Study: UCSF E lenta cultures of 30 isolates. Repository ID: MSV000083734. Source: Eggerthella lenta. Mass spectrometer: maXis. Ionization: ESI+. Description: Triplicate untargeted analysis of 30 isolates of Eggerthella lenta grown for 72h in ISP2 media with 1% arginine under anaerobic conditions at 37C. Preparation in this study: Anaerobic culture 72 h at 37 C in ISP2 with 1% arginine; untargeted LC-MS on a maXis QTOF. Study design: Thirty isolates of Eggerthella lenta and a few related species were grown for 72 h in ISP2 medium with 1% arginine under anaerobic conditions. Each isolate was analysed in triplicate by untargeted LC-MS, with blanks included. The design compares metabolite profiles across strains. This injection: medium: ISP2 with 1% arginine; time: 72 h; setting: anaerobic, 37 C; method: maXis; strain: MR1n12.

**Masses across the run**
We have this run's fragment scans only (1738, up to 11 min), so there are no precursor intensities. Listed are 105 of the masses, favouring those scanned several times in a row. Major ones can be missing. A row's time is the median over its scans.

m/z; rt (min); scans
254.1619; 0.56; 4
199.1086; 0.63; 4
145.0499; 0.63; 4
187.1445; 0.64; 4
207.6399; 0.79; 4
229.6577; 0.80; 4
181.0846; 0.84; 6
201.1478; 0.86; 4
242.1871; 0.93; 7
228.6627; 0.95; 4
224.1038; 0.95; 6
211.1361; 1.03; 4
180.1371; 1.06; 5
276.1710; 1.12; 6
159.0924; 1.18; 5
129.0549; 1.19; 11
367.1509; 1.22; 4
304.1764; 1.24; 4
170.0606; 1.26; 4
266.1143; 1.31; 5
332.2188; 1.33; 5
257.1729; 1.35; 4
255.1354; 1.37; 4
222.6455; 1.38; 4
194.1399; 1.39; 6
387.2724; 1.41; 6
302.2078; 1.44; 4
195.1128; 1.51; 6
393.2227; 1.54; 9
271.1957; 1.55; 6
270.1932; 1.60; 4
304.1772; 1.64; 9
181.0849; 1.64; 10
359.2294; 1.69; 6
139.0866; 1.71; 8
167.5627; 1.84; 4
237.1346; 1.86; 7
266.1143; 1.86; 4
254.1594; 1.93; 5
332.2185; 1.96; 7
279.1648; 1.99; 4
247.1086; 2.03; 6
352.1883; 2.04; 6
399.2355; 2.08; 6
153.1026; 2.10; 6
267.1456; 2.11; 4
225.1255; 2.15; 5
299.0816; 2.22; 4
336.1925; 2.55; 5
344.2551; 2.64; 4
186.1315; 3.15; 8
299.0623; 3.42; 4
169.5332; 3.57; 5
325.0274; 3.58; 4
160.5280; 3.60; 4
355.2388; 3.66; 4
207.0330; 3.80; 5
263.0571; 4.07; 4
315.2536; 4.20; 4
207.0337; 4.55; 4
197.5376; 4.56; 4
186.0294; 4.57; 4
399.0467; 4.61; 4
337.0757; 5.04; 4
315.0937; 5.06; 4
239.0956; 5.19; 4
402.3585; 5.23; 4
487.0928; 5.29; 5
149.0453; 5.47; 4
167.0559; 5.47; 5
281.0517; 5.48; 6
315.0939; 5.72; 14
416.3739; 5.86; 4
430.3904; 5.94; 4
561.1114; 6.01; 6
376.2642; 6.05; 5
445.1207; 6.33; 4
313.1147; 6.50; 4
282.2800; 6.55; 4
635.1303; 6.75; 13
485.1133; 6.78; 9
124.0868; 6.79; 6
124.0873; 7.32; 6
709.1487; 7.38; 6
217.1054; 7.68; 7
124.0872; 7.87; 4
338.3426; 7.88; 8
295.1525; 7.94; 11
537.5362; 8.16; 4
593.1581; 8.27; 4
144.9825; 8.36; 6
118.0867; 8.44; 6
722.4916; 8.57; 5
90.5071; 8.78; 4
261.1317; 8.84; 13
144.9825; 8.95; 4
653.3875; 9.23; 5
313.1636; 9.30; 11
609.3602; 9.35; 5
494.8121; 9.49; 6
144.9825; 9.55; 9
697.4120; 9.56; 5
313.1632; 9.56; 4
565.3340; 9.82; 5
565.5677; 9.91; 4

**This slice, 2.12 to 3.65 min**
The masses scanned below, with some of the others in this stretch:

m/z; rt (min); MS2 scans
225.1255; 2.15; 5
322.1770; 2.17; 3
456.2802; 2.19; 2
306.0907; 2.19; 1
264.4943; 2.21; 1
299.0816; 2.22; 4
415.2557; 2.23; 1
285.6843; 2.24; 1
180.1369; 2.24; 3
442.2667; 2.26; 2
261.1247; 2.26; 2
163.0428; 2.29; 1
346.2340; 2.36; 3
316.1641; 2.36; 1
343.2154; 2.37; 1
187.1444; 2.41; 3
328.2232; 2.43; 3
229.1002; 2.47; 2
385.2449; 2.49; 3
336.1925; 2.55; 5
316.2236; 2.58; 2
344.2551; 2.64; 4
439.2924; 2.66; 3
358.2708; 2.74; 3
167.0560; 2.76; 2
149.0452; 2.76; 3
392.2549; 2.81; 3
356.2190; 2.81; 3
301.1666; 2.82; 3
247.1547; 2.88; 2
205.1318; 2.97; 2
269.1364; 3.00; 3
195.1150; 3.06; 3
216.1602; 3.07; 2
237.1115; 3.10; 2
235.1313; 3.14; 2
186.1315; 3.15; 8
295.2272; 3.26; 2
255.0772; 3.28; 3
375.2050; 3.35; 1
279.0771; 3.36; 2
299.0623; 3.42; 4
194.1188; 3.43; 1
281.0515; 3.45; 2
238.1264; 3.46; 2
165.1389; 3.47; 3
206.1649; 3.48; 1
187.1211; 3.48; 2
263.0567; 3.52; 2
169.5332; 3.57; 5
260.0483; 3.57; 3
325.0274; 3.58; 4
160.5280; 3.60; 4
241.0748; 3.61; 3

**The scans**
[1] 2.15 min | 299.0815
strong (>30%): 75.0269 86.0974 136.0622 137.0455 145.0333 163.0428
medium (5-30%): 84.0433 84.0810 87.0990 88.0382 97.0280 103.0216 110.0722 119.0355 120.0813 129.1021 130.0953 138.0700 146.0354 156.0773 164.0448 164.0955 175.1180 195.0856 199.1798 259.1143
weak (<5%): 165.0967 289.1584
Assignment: [M+H]+ of C11H14N4O4S, probably 5'-Methylthioinosine, CSCC1OC(n2cnc3c(=O)[nH]cnc32)C(O)C1O.
Possible structures for C11H14N4O4S [M+H]+ (probability):
5'-Methylthioinosine, CSCC1OC(n2cnc3c(=O)[nH]cnc32)C(O)C1O (0.72)
other (0.28)
Peak formulas, by exact mass:
75.0269 C3H7S+
84.0810 C5H10N+
86.0974 C5H12N+
97.0280 C5H5O2+
103.0216 C4H7OS+
110.0722 C5H8N3+
119.0355 C5H3N4+
120.0813 C8H10N+
137.0455 C5H5N4O+ (*n1cnc2c(=O)[nH]cnc21)
156.0773 C6H10N3O2+
163.0428 C6H11O3S+ (*C1OC(CSC)C(O)C1O)

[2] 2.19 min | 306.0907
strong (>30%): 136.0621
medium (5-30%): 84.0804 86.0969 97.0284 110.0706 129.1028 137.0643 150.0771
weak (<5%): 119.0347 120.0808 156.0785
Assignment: By mass alone: 86.0969 C5H12N+, 84.0804 C5H10N+. No confident formula. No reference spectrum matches.

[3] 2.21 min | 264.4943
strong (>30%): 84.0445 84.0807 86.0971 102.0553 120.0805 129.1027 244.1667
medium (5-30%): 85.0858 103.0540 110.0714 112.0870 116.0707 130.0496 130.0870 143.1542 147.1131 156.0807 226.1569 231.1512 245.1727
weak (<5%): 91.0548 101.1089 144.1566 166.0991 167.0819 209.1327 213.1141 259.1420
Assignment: No confident formula. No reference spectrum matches.

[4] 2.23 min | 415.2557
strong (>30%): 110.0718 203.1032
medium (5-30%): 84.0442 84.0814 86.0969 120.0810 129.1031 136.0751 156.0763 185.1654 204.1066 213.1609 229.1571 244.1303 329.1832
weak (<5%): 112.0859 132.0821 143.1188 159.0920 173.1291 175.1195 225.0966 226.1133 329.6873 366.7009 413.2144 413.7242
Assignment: Tentative composition C19H35N4O6+. This scan alone may not settle the call.
Peak formulas, by exact mass:
84.0442 C4H6NO+
84.0814 C5H10N+
86.0969 C5H12N+
110.0718 C5H8N3+
120.0810 C8H10N+
129.1031 C6H13N2O+
136.0751 C8H10NO+
156.0763 C6H10N3O2+
159.0920 C10H11N2+
185.1654 C10H21N2O+
203.1032 C8H15N2O4+
213.1609 C11H21N2O2+
244.1303 C10H18N3O4+
329.1832 C14H25N4O5+

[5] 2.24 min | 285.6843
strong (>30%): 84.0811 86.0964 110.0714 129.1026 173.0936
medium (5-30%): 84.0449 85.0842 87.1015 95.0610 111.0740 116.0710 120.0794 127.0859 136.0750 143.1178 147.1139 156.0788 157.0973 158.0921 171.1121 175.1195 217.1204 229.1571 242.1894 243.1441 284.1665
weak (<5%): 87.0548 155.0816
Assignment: By mass alone: 84.0811 C5H10N+, 84.0449 C4H6NO+. No confident formula. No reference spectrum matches.

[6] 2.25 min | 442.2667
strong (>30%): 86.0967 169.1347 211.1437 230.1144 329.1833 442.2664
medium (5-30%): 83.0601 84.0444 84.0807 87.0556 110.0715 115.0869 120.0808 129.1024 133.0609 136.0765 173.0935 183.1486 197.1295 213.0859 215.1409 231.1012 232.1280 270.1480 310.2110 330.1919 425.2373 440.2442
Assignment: Ion C20H36N5O6+, likely [M+H]+ of C20H35N5O6; structure open.
Peak formulas, by exact mass:
83.0601 C4H7N2+
84.0444 C4H6NO+
84.0807 C5H10N+
86.0967 C5H12N+
87.0556 C3H7N2O+
110.0715 C5H8N3+
115.0869 C5H11N2O+
120.0808 C8H10N+
129.1024 C6H13N2O+
133.0609 C4H9N2O3+
136.0765 C8H10NO+
169.1347 C9H17N2O+
183.1486 C10H19N2O+
197.1295 C10H17N2O2+
211.1437 C11H19N2O2+
213.0859 C7H11N5O3+•
215.1409 C13H17N3+•
230.1144 C9H16N3O4+
231.1012 C14H15O3+
270.1480 C17H20NO2+
329.1833 C14H25N4O5+
442.2664 precursor

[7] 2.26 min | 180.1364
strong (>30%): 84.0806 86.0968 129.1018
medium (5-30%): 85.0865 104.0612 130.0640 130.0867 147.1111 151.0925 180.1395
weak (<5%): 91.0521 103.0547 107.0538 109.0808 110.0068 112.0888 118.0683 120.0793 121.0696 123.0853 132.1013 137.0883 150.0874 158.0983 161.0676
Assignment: By mass alone: 86.0968 C5H12N+, 84.0806 C5H10N+. No confident formula. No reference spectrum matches.

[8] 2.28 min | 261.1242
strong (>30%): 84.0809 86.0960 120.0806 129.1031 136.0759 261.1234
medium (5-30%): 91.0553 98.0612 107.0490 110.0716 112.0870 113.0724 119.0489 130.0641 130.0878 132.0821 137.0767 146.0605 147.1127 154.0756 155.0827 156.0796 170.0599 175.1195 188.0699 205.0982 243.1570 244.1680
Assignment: Tentatively cyclo(tyrosyl-prolyl), O=C1NC(Cc2ccc(O)cc2)C(=O)N2CCCC12 or a related isomer (C14H16N2O3, [M+H]+). Class: Carboxylic acids and derivatives.
Peak formulas, by exact mass:
84.0809 C5H10N+
86.0960 C5H12N+
91.0553 C7H7+
98.0612 C5H8NO+
107.0490 C7H7O+
119.0489 C8H7O+
120.0806 C8H10N+
129.1031 C6H13N2O+
136.0759 C8H10NO+
146.0605 C9H8NO+
155.0827 C7H11N2O2+
170.0599 C11H8NO+
188.0699 C11H10NO2+
205.0982 C11H13N2O2+
261.1234 precursor

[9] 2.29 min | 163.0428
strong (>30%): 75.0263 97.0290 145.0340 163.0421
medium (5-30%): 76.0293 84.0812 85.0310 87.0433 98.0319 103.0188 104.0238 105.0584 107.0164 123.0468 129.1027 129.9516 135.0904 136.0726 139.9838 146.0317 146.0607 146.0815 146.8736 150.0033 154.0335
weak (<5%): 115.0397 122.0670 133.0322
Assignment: By mass alone: 115.0397 C5H7O3+, 87.0433 C4H7O2+. No confident formula. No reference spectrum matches.

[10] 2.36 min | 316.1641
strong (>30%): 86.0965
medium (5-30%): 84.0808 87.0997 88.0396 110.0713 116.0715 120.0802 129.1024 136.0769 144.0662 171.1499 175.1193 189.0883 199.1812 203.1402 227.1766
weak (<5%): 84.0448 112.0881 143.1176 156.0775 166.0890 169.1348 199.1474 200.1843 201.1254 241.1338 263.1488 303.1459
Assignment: By mass alone: 171.1499 C9H19N2O+, 144.0662 C6H10NO3+, 136.0769 C8H10NO+, 120.0802 C8H10N+, 116.0715 C5H10NO2+, 110.0713 C5H8N3+, 88.0396 C3H6NO2+, 86.0965 C5H12N+, 84.0808 C5H10N+. No confident formula. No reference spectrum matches.

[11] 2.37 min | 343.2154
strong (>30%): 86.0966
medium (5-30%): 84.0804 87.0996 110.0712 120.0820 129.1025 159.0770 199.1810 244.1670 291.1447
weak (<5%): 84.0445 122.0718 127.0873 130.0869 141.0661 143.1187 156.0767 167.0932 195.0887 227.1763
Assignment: By mass alone: 120.0820 C8H10N+, 110.0712 C5H8N3+, 86.0966 C5H12N+, 84.0804 C5H10N+. No confident formula. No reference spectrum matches.

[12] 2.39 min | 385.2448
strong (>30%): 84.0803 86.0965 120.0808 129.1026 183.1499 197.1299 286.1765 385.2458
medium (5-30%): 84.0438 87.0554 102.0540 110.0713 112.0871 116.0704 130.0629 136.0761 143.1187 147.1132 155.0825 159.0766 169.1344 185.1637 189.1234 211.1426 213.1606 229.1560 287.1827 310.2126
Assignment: Ion C18H33N4O5+, likely [M+H]+ of C18H32N4O5; structure open.
Peak formulas, by exact mass:
84.0438 C4H6NO+
84.0803 C5H10N+
86.0965 C5H12N+
87.0554 C3H7N2O+
110.0713 C5H8N3+
112.0871 C5H10N3+
116.0704 C5H10NO2+
120.0808 C8H10N+
129.1026 C6H13N2O+
136.0761 C8H10NO+
143.1187 C7H15N2O+
147.1132 C6H15N2O2+
155.0825 C7H11N2O2+
159.0766 C6H11N2O3+
169.1344 C9H17N2O+
183.1499 C10H19N2O+
189.1234 C8H17N2O3+
197.1299 C10H17N2O2+
213.1606 C11H21N2O2+
229.1560 C11H21N2O3+
286.1765 C13H24N3O4+
310.2126 C16H28N3O3+
385.2458 precursor

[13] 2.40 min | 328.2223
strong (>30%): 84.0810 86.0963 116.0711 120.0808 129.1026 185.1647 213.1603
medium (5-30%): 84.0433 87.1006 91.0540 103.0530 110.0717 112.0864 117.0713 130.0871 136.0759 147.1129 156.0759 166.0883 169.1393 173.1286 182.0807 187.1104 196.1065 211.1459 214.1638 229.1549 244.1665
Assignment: Ion C16H30N3O4+, likely [M+H]+ of C16H29N3O4; structure open.
Possible structures for C16H29N3O4 [M+H]+ (probability):
Val-Leu-Pro, CC(C)CC(NC(=O)C(N)C(C)C)C(=O)N1CCCC1C(=O)O (0.04)
Leu-Val-Pro, CC(C)CC(N)C(=O)NC(C(=O)N1CCCC1C(=O)O)C(C)C (0.04)
Val-Ile-Pro, CCC(C)C(NC(=O)C(N)C(C)C)C(=O)N1CCCC1C(=O)O (0.03)
Ile-Val-Pro, CCC(C)C(N)C(=O)NC(C(=O)N1CCCC1C(=O)O)C(C)C (0.03)
other (0.86)
Peak formulas, by exact mass:
84.0810 C5H10N+
86.0963 C5H12N+
91.0540 C7H7+
110.0717 C5H8N3+
112.0864 C5H10N3+
116.0711 C5H10NO2+
120.0808 C8H10N+
129.1026 C6H13N2O+
130.0871 C6H12NO2+
136.0759 C8H10NO+
147.1129 C6H15N2O2+
173.1286 C8H17N2O2+
182.0807 C9H12NO3+
185.1647 C10H21N2O+
211.1459 C11H19N2O2+
213.1603 C11H21N2O2+
229.1549 C11H21N2O3+
244.1665 C11H22N3O3+

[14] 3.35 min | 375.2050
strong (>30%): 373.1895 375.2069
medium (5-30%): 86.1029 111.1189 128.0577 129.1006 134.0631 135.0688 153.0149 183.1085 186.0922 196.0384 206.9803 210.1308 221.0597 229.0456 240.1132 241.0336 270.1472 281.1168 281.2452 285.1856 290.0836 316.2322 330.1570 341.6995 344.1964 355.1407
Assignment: Tentative composition C22H28N2NaO2+. Another ion of the same compound would help confirm this.

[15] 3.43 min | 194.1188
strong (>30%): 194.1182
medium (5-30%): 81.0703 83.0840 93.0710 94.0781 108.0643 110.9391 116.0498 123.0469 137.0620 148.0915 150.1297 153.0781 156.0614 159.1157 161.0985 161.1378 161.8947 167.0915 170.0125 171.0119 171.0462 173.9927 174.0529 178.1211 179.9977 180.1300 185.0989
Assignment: Composition C11H16NO2+; not identified further. This scan alone may not settle the call.

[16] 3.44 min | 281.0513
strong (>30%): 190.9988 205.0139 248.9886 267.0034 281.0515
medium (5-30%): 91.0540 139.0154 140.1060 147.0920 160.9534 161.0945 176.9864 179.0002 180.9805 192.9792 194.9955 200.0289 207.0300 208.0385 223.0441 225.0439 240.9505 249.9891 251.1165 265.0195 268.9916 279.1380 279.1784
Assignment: By mass alone: 91.0540 C7H7+. No confident formula. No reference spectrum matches.

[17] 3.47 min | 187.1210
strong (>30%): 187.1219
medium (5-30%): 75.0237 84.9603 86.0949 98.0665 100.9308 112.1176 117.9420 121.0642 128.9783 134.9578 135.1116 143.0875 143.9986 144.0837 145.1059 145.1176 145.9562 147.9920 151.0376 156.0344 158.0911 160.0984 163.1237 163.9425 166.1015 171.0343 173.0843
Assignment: Composition C10H16N2Na+; not identified further. Another ion of the same compound would help confirm this. Much of the strong signal is not assigned to this ion.

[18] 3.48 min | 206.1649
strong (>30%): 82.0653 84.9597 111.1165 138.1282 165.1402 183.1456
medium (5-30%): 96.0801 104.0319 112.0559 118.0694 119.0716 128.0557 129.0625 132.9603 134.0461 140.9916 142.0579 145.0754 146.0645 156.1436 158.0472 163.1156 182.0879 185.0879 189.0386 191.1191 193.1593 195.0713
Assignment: By mass alone: 138.1282 C9H16N+, 111.1165 C8H15+, 96.0801 C6H10N+, 82.0653 C5H8N+. No confident formula. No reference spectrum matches.

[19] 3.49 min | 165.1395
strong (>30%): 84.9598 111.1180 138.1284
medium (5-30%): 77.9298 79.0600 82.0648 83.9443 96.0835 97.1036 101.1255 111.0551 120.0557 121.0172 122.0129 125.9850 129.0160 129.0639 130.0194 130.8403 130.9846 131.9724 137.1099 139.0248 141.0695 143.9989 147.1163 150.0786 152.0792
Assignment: Ion C10H17N2+, likely [M+H]+ of C10H16N2; structure open. This scan alone may not settle the call.
Peak formulas, by exact mass:
82.0648 C5H8N+
111.1180 C8H15+
138.1284 C9H16N+

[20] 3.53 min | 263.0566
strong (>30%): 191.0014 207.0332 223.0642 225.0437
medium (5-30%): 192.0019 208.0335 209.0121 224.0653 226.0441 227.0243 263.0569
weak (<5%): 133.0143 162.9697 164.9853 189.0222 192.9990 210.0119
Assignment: Likely siloxane background ion.

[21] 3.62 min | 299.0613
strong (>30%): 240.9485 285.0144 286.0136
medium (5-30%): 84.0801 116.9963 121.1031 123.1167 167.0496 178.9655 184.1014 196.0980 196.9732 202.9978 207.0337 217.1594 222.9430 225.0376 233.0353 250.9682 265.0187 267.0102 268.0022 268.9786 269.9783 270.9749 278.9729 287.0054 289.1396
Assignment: By mass alone: 84.0801 C5H10N+. No confident formula. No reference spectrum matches.

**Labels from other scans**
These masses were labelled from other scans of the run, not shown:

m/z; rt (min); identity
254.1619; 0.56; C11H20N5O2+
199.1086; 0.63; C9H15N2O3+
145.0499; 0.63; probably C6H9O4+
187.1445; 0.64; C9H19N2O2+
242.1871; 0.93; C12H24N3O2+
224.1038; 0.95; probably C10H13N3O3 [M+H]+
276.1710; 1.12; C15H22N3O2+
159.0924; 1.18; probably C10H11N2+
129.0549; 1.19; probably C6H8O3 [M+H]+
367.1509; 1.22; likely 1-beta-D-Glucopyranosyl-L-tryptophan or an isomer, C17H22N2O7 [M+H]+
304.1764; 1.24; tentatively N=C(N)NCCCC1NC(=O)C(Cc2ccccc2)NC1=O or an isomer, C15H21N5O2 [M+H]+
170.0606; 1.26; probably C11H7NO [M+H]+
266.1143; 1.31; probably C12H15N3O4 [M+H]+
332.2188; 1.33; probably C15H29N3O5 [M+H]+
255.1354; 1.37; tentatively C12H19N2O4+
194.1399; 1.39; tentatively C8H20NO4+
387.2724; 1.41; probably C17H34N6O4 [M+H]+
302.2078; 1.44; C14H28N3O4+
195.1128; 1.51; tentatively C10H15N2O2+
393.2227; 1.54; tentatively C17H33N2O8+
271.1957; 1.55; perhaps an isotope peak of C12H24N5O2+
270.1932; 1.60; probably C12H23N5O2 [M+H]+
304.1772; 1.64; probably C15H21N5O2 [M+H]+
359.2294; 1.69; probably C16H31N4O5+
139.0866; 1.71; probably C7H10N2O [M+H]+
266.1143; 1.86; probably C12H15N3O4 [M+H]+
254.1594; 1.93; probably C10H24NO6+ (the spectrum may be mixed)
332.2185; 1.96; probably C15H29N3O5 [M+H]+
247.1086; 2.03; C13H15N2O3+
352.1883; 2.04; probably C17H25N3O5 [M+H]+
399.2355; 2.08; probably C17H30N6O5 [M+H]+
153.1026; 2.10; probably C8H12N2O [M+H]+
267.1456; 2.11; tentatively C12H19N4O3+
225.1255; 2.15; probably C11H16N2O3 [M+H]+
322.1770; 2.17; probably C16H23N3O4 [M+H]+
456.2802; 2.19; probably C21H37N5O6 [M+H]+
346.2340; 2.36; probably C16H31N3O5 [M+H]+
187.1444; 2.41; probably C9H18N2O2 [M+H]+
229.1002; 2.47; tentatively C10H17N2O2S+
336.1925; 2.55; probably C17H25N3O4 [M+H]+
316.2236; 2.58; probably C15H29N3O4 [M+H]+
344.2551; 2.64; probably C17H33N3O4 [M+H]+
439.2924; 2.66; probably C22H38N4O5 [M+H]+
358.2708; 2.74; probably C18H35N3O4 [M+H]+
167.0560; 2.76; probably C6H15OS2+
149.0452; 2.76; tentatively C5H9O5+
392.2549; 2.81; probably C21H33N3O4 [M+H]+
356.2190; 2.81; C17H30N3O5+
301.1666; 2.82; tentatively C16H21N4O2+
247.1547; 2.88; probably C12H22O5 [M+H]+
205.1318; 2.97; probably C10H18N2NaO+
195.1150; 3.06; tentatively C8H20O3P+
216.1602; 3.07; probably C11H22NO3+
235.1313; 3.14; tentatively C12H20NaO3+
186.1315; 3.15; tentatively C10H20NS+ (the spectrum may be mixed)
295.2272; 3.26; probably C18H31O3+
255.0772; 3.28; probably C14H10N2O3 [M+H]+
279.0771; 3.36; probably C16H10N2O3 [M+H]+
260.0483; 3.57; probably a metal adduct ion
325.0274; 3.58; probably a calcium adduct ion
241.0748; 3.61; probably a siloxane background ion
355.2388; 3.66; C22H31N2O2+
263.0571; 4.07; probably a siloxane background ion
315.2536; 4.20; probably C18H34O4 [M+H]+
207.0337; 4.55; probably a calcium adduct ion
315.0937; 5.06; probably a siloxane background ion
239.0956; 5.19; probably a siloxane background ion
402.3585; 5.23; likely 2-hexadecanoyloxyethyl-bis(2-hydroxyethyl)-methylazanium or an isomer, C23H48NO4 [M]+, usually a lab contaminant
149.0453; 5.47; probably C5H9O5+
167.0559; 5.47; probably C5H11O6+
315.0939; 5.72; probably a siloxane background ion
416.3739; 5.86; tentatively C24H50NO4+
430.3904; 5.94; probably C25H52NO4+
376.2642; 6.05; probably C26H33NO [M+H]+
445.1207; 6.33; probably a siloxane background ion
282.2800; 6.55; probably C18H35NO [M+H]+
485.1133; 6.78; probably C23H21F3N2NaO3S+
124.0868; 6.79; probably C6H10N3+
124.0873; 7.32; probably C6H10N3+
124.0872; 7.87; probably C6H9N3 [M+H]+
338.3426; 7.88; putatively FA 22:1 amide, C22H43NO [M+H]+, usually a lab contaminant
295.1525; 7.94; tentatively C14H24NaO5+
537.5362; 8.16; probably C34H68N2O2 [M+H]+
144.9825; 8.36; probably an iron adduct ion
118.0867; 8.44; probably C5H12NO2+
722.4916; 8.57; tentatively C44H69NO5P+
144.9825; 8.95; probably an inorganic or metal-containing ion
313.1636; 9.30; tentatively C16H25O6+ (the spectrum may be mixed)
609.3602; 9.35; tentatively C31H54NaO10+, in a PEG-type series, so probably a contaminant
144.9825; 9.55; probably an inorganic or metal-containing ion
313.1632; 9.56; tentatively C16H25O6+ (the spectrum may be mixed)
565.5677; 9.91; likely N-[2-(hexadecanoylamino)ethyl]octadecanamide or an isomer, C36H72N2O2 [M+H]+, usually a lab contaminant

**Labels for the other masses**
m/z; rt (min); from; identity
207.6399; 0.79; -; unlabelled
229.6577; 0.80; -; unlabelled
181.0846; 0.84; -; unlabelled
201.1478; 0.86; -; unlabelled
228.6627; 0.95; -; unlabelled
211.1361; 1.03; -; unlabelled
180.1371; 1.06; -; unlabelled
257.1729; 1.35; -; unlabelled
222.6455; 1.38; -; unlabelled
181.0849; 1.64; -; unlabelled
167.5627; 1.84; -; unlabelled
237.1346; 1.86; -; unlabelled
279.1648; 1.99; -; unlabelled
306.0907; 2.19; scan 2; unlabelled
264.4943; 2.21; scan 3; unlabelled
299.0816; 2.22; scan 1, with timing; likely 5'-Methylthioinosine, C11H14N4O4S [M+H]+, though it may just be [M+K]+ of the molecule that gives 261.1247 (tentatively cyclo(tyrosyl-prolyl) or an isomer)
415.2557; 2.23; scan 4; tentatively C19H35N4O6+
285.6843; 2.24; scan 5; unlabelled
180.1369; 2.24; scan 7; unlabelled
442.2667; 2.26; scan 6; probably C20H35N5O6 [M+H]+
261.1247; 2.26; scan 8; tentatively cyclo(tyrosyl-prolyl) or an isomer, C14H16N2O3 [M+H]+
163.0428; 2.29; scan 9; unlabelled
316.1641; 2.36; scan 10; unlabelled
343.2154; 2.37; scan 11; unlabelled
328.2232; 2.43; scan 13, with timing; probably [M+H-H2O]+ of the molecule that gives 346.2340 (C16H31N3O5)
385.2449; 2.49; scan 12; probably C18H32N4O5 [M+H]+
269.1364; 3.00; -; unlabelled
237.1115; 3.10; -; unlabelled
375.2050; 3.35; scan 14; tentatively C22H28N2NaO2+
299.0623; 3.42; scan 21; unlabelled
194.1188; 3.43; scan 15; probably C11H16NO2+
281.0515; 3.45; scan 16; unlabelled
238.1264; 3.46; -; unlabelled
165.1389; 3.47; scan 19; probably C10H16N2 [M+H]+
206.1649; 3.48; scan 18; unlabelled
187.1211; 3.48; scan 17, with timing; probably [M+Na]+ of the molecule that gives 165.1389 (C10H16N2)
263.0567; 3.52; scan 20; probably a siloxane background ion
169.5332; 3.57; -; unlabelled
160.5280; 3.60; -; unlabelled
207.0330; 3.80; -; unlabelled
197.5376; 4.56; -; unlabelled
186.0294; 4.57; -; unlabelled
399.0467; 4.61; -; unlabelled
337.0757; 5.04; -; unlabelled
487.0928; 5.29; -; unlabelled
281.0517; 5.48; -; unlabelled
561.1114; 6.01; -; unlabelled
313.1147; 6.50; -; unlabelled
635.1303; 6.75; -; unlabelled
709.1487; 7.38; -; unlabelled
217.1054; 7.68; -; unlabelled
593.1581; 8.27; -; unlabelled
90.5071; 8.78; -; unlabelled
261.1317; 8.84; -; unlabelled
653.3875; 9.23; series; probably an ethoxylated polymer, one of a series 44.026 Da apart in neutral mass
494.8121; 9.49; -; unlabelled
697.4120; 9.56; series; probably an ethoxylated polymer, one of a series 44.026 Da apart in neutral mass
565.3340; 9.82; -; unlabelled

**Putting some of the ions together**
- At 2.36 min, 2 masses probably come from one molecule, C16H31N3O5: 346.2340 [M+H]+ and 328.2232 [M+H-H2O]+.
- At 3.47 min, 2 masses probably come from one molecule, C10H16N2: 165.1389 [M+H]+ and 187.1211 [M+Na]+.